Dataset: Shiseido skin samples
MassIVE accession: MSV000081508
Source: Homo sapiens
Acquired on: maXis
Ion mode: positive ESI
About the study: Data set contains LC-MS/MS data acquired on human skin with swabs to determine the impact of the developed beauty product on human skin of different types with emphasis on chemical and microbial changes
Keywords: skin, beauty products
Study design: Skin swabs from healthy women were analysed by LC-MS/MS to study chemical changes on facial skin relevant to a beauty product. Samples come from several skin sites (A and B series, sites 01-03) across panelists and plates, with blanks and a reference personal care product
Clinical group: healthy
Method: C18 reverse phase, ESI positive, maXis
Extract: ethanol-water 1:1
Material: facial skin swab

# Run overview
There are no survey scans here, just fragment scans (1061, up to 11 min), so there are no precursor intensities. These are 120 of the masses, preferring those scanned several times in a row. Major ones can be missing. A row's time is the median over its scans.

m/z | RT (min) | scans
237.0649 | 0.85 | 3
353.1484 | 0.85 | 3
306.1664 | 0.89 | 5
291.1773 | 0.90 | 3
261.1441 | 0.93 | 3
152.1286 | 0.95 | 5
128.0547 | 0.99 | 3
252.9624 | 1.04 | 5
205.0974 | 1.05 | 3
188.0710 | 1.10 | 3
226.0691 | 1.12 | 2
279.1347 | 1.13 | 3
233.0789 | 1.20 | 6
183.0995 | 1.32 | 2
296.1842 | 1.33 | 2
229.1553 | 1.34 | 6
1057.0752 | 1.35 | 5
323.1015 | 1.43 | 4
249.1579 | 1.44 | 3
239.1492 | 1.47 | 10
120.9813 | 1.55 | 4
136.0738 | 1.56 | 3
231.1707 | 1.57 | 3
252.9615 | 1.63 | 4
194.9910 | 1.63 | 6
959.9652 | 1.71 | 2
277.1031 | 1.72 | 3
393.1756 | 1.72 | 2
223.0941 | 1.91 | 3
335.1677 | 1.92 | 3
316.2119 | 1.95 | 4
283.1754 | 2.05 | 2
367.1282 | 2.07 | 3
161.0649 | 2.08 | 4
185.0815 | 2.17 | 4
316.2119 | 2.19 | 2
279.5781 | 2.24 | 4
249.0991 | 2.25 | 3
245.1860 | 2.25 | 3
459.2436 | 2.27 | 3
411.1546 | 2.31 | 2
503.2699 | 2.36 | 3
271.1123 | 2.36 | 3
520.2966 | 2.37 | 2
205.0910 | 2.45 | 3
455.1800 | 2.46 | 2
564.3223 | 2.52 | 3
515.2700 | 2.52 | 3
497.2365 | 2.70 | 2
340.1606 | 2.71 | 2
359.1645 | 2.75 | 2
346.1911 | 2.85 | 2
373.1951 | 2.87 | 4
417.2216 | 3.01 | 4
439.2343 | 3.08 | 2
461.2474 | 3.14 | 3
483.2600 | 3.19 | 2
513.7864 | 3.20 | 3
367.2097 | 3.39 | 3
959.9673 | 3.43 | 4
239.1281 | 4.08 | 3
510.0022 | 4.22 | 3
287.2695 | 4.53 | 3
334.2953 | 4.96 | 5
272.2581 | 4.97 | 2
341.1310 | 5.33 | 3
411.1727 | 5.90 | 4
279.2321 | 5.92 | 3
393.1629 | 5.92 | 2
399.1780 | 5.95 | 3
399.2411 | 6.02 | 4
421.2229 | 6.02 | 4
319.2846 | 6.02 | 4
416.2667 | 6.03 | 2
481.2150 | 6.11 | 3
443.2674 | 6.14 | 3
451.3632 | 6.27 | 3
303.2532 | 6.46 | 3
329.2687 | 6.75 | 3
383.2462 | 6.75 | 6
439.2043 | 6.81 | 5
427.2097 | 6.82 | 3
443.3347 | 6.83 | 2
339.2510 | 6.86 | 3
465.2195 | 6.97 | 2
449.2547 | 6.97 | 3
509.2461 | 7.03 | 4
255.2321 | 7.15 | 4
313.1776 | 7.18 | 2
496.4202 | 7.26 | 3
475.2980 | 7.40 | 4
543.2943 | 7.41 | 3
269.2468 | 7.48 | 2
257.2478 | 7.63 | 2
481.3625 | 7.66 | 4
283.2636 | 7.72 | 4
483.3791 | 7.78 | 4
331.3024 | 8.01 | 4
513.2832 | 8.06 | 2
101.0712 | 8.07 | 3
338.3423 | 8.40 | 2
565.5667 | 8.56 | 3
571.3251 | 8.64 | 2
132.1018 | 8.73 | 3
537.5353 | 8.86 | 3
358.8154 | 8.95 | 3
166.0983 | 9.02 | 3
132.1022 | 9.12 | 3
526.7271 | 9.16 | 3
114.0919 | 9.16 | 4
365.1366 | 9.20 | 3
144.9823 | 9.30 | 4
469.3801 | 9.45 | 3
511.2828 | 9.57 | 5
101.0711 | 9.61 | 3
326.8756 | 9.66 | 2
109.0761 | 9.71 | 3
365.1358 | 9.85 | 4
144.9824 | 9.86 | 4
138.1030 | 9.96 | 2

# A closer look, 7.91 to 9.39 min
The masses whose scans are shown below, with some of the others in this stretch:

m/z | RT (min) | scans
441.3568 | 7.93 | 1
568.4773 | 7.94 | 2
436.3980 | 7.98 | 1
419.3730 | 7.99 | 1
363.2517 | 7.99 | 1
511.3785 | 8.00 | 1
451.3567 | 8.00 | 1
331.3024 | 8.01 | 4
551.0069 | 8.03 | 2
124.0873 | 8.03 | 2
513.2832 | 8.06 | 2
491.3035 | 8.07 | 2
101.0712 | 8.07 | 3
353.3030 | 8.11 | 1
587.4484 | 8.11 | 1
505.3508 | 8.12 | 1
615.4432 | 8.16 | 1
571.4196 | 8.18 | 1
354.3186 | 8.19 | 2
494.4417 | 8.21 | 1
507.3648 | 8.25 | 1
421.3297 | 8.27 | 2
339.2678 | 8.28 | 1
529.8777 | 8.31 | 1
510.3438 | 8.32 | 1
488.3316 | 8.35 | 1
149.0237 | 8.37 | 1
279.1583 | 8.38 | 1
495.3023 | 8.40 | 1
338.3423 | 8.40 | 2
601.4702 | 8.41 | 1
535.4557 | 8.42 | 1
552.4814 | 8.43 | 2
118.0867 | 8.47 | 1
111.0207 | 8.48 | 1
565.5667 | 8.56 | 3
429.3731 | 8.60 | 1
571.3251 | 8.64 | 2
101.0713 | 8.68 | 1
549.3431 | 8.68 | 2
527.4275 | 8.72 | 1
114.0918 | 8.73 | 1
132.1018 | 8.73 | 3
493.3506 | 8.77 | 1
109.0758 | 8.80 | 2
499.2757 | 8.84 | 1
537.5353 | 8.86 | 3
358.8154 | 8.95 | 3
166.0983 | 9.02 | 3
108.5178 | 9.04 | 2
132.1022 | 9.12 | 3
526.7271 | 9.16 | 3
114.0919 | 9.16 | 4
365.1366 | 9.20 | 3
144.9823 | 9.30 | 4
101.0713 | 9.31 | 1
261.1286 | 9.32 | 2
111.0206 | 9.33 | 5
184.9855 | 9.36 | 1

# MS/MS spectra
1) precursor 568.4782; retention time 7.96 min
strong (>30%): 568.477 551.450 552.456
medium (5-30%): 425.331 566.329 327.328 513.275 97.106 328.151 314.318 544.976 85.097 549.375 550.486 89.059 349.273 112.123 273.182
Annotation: Composition C30H66NO8+; not identified further. A better scan would help confirm this.

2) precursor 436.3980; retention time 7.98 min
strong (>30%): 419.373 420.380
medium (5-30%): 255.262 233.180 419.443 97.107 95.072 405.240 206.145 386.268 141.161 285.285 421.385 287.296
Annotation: Ion formula probably C24H54NO5+. A better scan would help confirm this.

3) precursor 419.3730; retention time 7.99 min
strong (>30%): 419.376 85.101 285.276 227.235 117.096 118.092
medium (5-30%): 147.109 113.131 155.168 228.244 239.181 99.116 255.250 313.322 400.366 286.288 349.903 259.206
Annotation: Likely formula C24H50O5 ([M+H]+, ion C24H51O5+). Class: Organooxygen compounds. A better scan would help confirm this.
Structure candidates for C24H50O5 [M+H]+, most likely first:
- CCCCCCCCCCCCOCC(C)OCC(C)OCC(C)OCC(C)O 0.43
- 2-[2-[2-(2-dodecoxypropoxy)propoxy]propoxy]propan-1-ol, CCCCCCCCCCCCOC(C)COC(C)COC(C)COC(C)CO 0.24
- other 0.33
Annotated peaks:
- 85.101 C6H13+
- 99.116 C7H15+
- 113.131 C8H17+
- 227.235 C15H31O+ (loss of C9H20O4)
- 285.276 C18H37O2+ (loss of C6H14O3)
- 419.376 C24H51O5+ precursor

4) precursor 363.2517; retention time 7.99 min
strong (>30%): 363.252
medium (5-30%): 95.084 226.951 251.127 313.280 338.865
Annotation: Ion formula probably C22H35O4+. A better scan would help confirm this.

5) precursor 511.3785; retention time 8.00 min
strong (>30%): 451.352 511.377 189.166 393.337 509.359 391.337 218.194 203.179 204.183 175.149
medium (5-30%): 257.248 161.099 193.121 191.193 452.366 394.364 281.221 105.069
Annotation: Ion formula probably C33H51O4+. A better scan would help confirm this.
Annotated peaks:
- 105.069 C8H9+
- 175.149 C13H19+
- 189.166 C14H21+
- 193.121 C12H17O2+
- 203.179 C15H23+
- 257.248 C16H33O2+
- 391.337 C29H43+ (loss of C4H8O4)
- 393.337 C25H45O3+ (loss of C8H6O)
- 451.352 C31H47O2+ (loss of C2H4O2)
- 511.377 C33H51O4+ precursor

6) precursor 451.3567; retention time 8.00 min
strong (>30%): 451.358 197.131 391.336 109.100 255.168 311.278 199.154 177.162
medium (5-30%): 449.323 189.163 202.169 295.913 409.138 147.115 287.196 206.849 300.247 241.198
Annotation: Ion formula probably C31H47O2+.

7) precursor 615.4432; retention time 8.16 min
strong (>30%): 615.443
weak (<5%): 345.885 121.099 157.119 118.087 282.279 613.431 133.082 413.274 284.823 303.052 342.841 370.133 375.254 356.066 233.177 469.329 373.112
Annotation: Composition C32H64NaO9+; not identified further. This ion alone may not settle the call.

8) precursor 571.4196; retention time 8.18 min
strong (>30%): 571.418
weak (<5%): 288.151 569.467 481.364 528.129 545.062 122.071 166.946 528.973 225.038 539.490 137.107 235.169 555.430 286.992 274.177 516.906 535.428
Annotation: Composition C30H60NaO8+; not identified further. This ion alone may not settle the call.

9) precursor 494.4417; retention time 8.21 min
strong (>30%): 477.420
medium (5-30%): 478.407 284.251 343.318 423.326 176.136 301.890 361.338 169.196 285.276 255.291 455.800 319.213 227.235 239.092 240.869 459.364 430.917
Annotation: Ion formula probably C27H60NO6+. This ion alone may not settle the call.
Annotated peaks:
- 169.196 C12H25+
- 227.235 C15H31O+
- 477.420 C27H57O6+ (loss of NH3)
- 478.407 C26H56NO6+ (loss of CH4)

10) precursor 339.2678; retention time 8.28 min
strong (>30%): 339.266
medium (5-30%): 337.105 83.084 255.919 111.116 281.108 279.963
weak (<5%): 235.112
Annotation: Ion formula probably C22H36NaO+. This ion alone may not settle the call.

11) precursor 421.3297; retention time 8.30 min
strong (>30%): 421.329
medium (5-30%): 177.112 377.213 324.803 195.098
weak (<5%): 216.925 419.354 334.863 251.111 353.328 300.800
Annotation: Ion formula probably C24H46NaO4+. This ion alone may not settle the call.

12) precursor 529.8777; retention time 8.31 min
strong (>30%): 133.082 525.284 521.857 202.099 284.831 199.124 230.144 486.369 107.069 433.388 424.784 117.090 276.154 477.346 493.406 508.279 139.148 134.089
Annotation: Low-mass fragments fit 139.148 C10H19+, 107.069 C4H11O3+. No confident formula. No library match.

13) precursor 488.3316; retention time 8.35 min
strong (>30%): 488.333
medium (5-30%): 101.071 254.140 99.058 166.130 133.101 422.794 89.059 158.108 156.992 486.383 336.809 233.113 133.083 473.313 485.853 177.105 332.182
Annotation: Low-mass fragments fit 101.071 C4H9N2O+, 89.059 C4H9O2+. Possible markers: 89.059 (polyethylene glycol unit). No confident formula. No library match.

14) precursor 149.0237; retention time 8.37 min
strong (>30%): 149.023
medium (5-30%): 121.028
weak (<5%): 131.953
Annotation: Ion formula probably C8H5O3+. A better scan would help confirm this.
Annotated peaks:
- 121.028 C7H5O2+ (loss of CO)
- 149.023 C8H5O3+ precursor

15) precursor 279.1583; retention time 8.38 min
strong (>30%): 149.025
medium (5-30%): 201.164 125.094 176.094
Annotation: Ion formula probably C16H23O4+. Much of the strong signal is not assigned to this ion.

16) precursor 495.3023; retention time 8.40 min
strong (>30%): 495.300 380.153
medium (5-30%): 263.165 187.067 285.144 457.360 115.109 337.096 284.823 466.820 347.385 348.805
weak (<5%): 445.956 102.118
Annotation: Composition C29H45NaO3P+; not identified further. This ion alone may not settle the call.

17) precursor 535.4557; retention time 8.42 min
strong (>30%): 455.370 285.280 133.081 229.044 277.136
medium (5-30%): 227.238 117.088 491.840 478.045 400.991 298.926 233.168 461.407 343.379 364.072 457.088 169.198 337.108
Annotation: Ion formula probably C30H63O7+. This ion alone may not settle the call. Much of the strong signal is not assigned to this ion.

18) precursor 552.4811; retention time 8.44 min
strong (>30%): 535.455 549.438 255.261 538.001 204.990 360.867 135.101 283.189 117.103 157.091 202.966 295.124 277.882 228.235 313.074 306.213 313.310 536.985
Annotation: Ion formula probably C30H66NO7+. A better scan would help confirm this. Much of the strong signal is not assigned to this ion.

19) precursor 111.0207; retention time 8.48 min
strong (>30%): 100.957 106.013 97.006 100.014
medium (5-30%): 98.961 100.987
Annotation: Ion formula probably C2H8O3P+. A better scan would help confirm this. Much of the strong signal is not assigned to this ion.

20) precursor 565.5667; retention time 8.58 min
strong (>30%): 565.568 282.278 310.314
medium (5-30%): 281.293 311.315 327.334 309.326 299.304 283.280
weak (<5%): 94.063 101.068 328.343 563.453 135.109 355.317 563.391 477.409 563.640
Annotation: Likely N-[2-(hexadecanoylamino)ethyl]octadecanamide, CCCCCCCCCCCCCCCCCC(=O)NCCNC(=O)CCCCCCCCCCCCCCC or a close isomer (C36H72N2O2, [M+H]+).
Annotated peaks:
- 281.293 C18H37N2+
- 282.278 C18H36NO+
- 299.304 C18H39N2O+
- 309.326 C20H41N2+
- 310.314 C20H40NO+
- 327.334 C20H43N2O+
- 565.568 C36H73N2O2+ precursor

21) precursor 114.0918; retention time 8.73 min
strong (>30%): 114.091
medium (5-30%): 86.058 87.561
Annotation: Composition C6H12NO+; not identified further. A better scan would help confirm this.
Annotated peaks:
- 86.058 C4H8NO+ (loss of C2H4)
- 114.091 C6H12NO+ precursor

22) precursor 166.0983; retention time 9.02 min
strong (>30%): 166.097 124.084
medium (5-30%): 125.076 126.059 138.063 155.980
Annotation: Ion formula probably C8H12N3O+. A better scan would help confirm this.

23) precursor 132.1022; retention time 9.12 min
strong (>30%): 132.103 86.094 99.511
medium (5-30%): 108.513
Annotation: Ion formula probably C6H14NO2+. A better scan would help confirm this.

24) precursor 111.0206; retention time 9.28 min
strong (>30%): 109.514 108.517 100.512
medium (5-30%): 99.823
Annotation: Ion formula probably C2H8O3P+. A better scan would help confirm this.

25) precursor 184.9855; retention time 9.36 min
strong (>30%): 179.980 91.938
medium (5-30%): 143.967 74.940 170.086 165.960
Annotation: Likely inorganic or metal-containing ion. A better scan would help confirm this.

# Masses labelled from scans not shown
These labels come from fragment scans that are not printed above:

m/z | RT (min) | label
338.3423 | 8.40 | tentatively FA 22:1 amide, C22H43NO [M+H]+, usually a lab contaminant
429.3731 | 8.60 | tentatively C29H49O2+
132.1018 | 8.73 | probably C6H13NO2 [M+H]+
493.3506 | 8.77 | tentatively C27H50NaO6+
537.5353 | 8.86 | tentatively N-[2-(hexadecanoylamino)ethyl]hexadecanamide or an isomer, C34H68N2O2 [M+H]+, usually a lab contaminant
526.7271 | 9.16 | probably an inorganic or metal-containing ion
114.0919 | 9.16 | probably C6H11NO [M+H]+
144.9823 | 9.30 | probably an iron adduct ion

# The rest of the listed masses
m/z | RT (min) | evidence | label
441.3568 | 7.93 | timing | probably [M+Na]+ of the molecule that gives 419.3730 (C24H50O5)
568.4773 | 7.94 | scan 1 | probably C30H66NO8+
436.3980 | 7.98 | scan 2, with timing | probably [M+NH4]+ of the molecule that gives 419.3730 (C24H50O5)
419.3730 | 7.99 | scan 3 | probably C24H50O5 [M+H]+
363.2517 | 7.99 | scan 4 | tentatively C22H35O4+
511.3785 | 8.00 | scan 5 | tentatively C33H51O4+
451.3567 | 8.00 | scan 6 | tentatively C31H47O2+
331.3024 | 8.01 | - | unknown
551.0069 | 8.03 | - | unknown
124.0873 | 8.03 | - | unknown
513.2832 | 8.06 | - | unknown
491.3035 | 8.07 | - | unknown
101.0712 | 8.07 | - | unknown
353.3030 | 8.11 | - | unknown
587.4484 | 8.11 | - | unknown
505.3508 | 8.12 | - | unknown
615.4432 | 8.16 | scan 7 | probably C32H64NaO9+
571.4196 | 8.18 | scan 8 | probably C30H60NaO8+
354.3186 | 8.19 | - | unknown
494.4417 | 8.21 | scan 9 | tentatively C27H60NO6+
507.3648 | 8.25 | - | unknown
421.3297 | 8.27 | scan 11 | tentatively C24H46NaO4+
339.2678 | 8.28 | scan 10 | tentatively C22H36NaO+
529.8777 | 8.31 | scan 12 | unknown
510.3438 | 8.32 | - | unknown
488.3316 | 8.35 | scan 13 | unknown
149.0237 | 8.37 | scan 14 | tentatively C8H5O3+
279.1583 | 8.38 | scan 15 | tentatively C16H23O4+ (the spectrum may be mixed)
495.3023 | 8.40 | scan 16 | probably C29H45NaO3P+
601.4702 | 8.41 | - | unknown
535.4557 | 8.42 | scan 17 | tentatively C30H63O7+ (the spectrum may be mixed)
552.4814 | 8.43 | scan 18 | tentatively C30H66NO7+ (the spectrum may be mixed)
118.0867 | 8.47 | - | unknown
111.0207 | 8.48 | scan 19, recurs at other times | tentatively C2H8O3P+ (the spectrum may be mixed) (perhaps background, or a peak's tail)
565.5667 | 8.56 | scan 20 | likely N-[2-(hexadecanoylamino)ethyl]octadecanamide or an isomer, C36H72N2O2 [M+H]+, usually a lab contaminant
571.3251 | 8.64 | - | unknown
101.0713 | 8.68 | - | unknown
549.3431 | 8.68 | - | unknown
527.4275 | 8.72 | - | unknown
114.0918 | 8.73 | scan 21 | probably C6H12NO+
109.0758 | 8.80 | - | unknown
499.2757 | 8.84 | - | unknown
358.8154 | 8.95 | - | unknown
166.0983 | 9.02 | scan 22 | tentatively C8H12N3O+
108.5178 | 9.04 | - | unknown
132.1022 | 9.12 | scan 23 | tentatively C6H14NO2+
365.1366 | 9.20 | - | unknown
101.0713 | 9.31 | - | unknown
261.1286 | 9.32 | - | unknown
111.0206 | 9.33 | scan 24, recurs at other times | tentatively C2H8O3P+ (perhaps background, or a peak's tail)
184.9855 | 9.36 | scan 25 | probably an inorganic or metal-containing ion

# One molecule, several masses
- At 7.99 min, 3 masses probably come from one molecule, C24H50O5: 419.3730 [M+H]+, 441.3568 [M+Na]+ and 436.3980 [M+NH4]+.